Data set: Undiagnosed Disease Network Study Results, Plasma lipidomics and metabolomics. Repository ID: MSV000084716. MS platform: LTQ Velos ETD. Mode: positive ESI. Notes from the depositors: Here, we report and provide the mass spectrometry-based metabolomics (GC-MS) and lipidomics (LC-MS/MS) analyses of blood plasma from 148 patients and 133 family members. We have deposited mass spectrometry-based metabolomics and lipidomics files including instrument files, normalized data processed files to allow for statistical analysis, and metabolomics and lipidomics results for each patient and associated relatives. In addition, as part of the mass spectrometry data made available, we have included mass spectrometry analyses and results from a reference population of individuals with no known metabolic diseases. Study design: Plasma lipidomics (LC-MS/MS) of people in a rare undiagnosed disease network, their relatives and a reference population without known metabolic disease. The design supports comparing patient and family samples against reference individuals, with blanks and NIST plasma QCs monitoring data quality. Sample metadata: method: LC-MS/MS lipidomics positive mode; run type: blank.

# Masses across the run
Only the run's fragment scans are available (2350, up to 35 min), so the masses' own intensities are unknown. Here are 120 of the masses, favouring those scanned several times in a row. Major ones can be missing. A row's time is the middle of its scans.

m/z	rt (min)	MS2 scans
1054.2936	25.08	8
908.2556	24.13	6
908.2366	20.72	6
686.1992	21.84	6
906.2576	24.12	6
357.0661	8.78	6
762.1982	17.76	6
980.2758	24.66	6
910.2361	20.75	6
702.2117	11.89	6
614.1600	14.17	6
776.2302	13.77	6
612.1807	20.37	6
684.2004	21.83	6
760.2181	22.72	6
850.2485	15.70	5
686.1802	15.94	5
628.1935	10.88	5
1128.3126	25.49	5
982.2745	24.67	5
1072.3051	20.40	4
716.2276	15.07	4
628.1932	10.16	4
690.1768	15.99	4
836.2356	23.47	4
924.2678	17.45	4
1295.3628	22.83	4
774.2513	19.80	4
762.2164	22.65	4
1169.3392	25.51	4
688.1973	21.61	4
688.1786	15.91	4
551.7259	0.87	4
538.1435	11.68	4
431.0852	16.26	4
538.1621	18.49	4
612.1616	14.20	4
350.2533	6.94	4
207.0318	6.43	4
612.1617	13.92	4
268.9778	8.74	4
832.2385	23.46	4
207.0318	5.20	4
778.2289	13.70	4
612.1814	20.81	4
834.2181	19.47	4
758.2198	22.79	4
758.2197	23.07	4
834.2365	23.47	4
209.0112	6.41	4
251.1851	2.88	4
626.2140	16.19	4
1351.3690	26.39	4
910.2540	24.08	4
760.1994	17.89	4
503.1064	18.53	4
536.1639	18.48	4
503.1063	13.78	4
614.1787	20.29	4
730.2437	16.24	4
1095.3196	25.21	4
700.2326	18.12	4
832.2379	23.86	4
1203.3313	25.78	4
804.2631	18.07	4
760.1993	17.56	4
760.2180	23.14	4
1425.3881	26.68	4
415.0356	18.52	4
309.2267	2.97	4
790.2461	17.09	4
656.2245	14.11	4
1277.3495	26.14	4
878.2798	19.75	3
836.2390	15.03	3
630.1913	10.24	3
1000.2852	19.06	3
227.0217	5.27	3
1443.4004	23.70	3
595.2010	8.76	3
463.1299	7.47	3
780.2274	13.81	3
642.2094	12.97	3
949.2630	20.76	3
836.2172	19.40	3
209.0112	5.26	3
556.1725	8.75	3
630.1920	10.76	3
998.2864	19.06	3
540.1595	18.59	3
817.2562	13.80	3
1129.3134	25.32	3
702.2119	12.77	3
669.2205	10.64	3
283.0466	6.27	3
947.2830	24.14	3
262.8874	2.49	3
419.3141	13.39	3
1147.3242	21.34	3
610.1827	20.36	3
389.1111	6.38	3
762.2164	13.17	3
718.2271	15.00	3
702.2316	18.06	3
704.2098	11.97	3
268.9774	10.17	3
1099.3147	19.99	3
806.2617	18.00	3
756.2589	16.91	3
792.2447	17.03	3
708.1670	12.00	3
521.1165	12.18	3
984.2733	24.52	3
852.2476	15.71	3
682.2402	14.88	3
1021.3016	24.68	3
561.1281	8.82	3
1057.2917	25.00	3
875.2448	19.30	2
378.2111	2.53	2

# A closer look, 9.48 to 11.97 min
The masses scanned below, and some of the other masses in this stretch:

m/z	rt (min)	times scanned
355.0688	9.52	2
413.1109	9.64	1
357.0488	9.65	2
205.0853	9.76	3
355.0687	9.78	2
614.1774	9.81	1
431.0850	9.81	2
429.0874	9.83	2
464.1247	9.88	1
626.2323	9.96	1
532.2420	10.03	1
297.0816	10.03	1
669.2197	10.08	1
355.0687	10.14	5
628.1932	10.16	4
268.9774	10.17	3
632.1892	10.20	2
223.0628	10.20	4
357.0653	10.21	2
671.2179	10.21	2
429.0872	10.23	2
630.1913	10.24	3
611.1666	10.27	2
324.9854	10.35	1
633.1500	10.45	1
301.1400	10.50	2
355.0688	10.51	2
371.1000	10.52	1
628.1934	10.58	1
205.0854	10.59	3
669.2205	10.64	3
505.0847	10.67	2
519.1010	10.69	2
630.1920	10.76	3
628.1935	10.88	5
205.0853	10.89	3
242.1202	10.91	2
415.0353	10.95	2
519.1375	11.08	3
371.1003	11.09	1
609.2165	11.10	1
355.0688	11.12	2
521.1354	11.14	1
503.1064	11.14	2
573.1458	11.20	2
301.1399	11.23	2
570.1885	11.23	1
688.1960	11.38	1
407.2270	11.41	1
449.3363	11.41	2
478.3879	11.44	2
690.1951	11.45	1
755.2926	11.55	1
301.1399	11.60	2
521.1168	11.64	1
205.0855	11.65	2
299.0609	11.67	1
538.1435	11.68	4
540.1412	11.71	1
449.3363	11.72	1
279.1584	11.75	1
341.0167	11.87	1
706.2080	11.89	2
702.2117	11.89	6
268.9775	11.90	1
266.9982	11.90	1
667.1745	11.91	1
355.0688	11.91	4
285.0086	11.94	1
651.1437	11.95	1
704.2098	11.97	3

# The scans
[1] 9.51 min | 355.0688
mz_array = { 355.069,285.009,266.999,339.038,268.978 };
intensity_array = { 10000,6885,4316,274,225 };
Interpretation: Likely siloxane background ion.

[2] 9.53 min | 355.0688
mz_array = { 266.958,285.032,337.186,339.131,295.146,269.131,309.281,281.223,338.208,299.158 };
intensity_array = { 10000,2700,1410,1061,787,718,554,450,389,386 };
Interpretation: Likely siloxane background ion. This scan alone may not settle the call.

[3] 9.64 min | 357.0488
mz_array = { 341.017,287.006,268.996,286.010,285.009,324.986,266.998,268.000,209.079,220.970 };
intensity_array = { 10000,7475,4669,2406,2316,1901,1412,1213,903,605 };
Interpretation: Likely siloxane background ion.

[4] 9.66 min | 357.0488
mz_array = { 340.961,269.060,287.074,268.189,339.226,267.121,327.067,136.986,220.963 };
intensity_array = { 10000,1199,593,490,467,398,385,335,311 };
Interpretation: Likely siloxane background ion. This scan alone may not settle the call.

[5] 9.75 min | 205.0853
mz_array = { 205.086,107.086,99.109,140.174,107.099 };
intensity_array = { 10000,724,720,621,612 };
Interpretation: Best ion formula, uncertain: C12H13O3+.

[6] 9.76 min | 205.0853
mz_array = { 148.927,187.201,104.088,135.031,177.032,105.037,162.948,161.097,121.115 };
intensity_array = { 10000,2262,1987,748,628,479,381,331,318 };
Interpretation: Best ion formula, uncertain: C12H13O3+. This scan alone may not settle the call. Much of the strong signal is not assigned to this ion.

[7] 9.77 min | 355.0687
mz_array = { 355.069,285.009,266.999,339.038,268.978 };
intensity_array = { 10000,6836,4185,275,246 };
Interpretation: Likely siloxane background ion.

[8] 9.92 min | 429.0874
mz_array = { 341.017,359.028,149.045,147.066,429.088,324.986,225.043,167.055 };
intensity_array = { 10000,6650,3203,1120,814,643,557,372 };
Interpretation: Likely siloxane background ion.

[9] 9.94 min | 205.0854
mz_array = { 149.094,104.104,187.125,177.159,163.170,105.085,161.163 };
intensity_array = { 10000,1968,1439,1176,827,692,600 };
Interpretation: Best ion formula, uncertain: C12H13O3+. This scan alone may not settle the call. Much of the strong signal is not assigned to this ion.

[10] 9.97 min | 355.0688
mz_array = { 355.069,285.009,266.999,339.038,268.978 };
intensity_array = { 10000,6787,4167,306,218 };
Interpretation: Likely siloxane background ion.

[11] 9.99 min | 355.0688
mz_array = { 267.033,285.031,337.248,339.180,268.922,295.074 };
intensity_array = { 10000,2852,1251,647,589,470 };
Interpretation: Likely siloxane background ion. This scan alone may not settle the call.

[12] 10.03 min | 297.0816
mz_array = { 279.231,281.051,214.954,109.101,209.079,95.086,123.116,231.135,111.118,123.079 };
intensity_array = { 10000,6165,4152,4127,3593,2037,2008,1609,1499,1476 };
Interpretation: Low-mass fragments fit 111.118 C8H15+, 95.086 C7H11+.

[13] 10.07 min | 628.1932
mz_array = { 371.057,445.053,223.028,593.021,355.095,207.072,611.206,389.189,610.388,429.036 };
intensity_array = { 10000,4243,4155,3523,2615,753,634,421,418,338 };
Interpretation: Likely siloxane background ion. This scan alone may not settle the call.

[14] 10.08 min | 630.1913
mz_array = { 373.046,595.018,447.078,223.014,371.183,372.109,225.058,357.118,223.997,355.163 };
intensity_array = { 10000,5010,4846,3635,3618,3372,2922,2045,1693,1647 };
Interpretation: Best ion formula, uncertain: C29H37BrN5O6+. This scan alone may not settle the call.

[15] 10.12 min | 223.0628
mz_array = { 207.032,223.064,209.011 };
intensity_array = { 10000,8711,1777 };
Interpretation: Best ion formula, uncertain: C11H12ClN2O+.

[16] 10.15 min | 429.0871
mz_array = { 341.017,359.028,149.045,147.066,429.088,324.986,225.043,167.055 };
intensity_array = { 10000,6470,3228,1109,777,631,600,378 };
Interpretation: Likely siloxane background ion.

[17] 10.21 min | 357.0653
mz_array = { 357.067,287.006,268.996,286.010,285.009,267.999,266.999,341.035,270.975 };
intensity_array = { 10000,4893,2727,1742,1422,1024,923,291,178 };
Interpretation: Ranked ion formulas (unconfirmed): C13H17N4O4S2+ 0.09.

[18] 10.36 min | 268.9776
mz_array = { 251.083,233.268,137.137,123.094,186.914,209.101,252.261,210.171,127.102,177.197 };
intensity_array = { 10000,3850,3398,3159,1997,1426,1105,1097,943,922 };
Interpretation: Likely inorganic or metal-containing ion. This scan alone may not settle the call.

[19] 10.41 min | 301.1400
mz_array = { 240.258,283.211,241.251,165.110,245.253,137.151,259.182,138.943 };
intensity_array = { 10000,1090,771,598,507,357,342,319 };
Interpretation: Composition C16H22NaO4+; not identified further. This ion alone may not settle the call.

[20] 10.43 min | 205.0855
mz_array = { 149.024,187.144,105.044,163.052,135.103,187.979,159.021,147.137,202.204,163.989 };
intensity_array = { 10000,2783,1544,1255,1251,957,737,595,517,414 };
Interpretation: Neutral losses: C4H8 to 149.024. Best ion formula, uncertain: C12H13O3+.

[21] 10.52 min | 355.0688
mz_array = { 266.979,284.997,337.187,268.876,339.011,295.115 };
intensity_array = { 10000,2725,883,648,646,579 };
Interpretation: Likely siloxane background ion. This scan alone may not settle the call.

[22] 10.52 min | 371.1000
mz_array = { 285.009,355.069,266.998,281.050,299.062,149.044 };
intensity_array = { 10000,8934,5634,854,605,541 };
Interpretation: Likely siloxane background ion. This scan alone may not settle the call.

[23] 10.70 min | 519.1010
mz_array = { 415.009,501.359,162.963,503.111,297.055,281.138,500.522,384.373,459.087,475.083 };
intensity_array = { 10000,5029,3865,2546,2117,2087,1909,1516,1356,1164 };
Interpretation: Likely siloxane background ion. This scan alone may not settle the call.

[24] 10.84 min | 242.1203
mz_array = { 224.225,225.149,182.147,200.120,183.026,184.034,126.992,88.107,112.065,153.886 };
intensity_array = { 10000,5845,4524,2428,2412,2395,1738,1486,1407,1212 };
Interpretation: Best ion formula, uncertain: C12H20NO2S+. This scan alone may not settle the call. Much of the strong signal is not assigned to this ion.

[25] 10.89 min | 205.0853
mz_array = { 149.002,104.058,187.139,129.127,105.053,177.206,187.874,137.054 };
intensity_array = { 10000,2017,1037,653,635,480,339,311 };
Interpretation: Best ion formula, uncertain: C12H13O3+. This scan alone may not settle the call. Much of the strong signal is not assigned to this ion.

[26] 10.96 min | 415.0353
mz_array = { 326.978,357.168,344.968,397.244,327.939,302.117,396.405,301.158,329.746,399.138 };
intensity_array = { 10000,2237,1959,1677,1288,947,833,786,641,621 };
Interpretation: Likely inorganic or metal-containing ion. This scan alone may not settle the call.

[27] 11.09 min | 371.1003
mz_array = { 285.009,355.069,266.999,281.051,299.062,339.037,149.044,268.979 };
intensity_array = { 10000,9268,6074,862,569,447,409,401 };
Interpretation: Likely siloxane background ion. This scan alone may not settle the call.

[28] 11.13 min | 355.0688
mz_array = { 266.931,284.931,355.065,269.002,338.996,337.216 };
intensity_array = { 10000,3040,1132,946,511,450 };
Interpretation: Likely inorganic or metal-containing ion.

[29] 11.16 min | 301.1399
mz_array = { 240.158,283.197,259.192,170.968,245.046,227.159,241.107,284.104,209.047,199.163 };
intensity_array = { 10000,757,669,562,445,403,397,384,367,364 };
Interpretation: Best ion formula, uncertain: C16H22NaO4+. This scan alone may not settle the call.

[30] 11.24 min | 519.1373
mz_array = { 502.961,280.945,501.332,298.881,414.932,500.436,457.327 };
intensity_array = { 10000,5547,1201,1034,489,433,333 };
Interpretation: Likely siloxane background ion. This scan alone may not settle the call.

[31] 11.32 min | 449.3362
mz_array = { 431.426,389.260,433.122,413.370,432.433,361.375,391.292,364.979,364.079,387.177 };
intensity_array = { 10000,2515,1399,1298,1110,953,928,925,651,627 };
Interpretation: Best ion formula, uncertain: C26H45N2O4+. This scan alone may not settle the call. Much of the strong signal is not assigned to this ion.

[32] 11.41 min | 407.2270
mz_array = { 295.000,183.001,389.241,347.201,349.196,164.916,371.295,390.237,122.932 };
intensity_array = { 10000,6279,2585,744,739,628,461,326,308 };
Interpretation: Best ion formula, uncertain: C20H39O4S2+. This scan alone may not settle the call. Much of the strong signal is not assigned to this ion.

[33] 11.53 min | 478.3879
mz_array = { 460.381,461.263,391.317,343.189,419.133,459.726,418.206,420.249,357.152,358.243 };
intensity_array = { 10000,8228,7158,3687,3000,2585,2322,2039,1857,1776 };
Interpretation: Best ion formula, uncertain: C29H52NO4+. Much of the strong signal is not assigned to this ion.

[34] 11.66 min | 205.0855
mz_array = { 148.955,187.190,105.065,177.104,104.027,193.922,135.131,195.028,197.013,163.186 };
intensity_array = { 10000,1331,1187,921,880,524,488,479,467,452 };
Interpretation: Composition C12H13O3+; not identified further. This scan alone may not settle the call. Much of the strong signal is not assigned to this ion.

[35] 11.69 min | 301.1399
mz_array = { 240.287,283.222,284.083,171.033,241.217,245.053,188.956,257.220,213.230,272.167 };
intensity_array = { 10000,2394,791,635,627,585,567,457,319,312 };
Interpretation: Best ion formula, uncertain: C16H22NaO4+. This scan alone may not settle the call.

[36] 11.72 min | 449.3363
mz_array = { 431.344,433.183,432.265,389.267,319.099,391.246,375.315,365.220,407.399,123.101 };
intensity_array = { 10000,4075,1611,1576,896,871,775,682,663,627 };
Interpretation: Best ion formula, uncertain: C26H45N2O4+. This scan alone may not settle the call. Much of the strong signal is not assigned to this ion.

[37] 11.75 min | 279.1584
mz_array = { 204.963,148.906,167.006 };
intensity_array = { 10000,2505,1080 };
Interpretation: Composition C16H23O4+; not identified further. This scan alone may not settle the call. Much of the strong signal is not assigned to this ion.

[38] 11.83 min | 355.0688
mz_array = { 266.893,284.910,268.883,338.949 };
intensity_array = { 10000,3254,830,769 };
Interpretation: Likely siloxane background ion. This scan alone may not settle the call.

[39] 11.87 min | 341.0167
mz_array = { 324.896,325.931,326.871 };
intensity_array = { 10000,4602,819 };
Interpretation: Likely inorganic or metal-containing ion. This scan alone may not settle the call.

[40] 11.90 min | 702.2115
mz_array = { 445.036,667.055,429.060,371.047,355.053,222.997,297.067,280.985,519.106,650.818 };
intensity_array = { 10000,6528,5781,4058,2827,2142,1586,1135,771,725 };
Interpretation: Likely siloxane background ion. This scan alone may not settle the call.

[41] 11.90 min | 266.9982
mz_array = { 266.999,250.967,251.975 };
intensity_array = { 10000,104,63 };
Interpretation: Likely inorganic or metal-containing ion. This scan alone may not settle the call.

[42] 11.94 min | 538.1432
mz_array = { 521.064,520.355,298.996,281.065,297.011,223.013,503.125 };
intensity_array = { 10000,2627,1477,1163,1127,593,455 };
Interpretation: Likely siloxane background ion. This scan alone may not settle the call.

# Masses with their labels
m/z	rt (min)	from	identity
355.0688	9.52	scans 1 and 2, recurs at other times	probably a siloxane background ion (perhaps background, or a peak's tail)
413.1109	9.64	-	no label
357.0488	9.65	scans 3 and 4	probably a siloxane background ion
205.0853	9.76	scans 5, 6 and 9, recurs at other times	tentatively C12H13O3+ (perhaps background, or a peak's tail)
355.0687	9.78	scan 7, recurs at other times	probably a siloxane background ion (perhaps background, or a peak's tail)
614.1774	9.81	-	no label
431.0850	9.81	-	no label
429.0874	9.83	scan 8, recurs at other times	probably a siloxane background ion (perhaps background, or a peak's tail)
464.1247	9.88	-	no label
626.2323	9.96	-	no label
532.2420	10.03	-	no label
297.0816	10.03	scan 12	no label
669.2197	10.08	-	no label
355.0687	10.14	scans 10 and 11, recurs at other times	probably a siloxane background ion (perhaps background, or a peak's tail)
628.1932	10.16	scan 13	probably a siloxane background ion
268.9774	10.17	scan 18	probably an inorganic or metal-containing ion
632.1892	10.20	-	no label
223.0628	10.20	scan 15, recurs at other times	tentatively C11H12ClN2O+ (perhaps background, or a peak's tail)
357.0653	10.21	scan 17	no label
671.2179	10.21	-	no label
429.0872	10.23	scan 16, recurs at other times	probably a siloxane background ion (perhaps background, or a peak's tail)
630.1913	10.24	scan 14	tentatively C29H37BrN5O6+
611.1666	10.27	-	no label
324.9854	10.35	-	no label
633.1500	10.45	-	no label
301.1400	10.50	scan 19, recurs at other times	probably C16H22NaO4+ (perhaps background, or a peak's tail)
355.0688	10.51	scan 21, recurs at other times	probably a siloxane background ion (perhaps background, or a peak's tail)
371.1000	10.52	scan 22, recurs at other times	probably a siloxane background ion (perhaps background, or a peak's tail)
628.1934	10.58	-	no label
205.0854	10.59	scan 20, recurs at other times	tentatively C12H13O3+ (perhaps background, or a peak's tail)
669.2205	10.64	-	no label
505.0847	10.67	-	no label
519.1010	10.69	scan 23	probably a siloxane background ion
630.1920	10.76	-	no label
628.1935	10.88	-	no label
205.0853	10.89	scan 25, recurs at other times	tentatively C12H13O3+ (the spectrum may be mixed) (perhaps background, or a peak's tail)
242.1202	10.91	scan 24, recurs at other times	tentatively C12H20NO2S+ (the spectrum may be mixed) (perhaps background, or a peak's tail)
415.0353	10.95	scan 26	probably an inorganic or metal-containing ion
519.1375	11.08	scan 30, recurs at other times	probably a siloxane background ion (perhaps background, or a peak's tail)
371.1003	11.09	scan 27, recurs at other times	probably a siloxane background ion (perhaps background, or a peak's tail)
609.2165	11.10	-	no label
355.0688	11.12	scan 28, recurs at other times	probably an inorganic or metal-containing ion (perhaps background, or a peak's tail)
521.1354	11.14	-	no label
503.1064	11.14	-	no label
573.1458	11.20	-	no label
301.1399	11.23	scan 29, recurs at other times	tentatively C16H22NaO4+ (perhaps background, or a peak's tail)
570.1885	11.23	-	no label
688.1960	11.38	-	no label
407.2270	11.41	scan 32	tentatively C20H39O4S2+ (the spectrum may be mixed)
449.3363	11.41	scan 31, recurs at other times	tentatively C26H45N2O4+ (the spectrum may be mixed) (perhaps background, or a peak's tail)
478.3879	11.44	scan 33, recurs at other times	tentatively C29H52NO4+ (the spectrum may be mixed) (perhaps background, or a peak's tail)
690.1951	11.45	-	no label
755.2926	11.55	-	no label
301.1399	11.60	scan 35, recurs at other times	tentatively C16H22NaO4+ (perhaps background, or a peak's tail)
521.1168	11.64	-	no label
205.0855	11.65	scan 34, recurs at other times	probably C12H13O3+ (the spectrum may be mixed) (perhaps background, or a peak's tail)
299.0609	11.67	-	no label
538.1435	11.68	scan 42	probably a siloxane background ion
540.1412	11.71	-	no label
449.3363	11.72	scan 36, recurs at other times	tentatively C26H45N2O4+ (the spectrum may be mixed) (perhaps background, or a peak's tail)
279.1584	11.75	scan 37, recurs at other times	probably C16H23O4+ (the spectrum may be mixed) (perhaps background, or a peak's tail)
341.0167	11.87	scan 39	probably an inorganic or metal-containing ion
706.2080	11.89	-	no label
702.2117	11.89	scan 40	probably a siloxane background ion
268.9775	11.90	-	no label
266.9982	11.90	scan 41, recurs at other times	probably an inorganic or metal-containing ion (perhaps background, or a peak's tail)
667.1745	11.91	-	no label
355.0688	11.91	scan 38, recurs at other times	probably a siloxane background ion (perhaps background, or a peak's tail)
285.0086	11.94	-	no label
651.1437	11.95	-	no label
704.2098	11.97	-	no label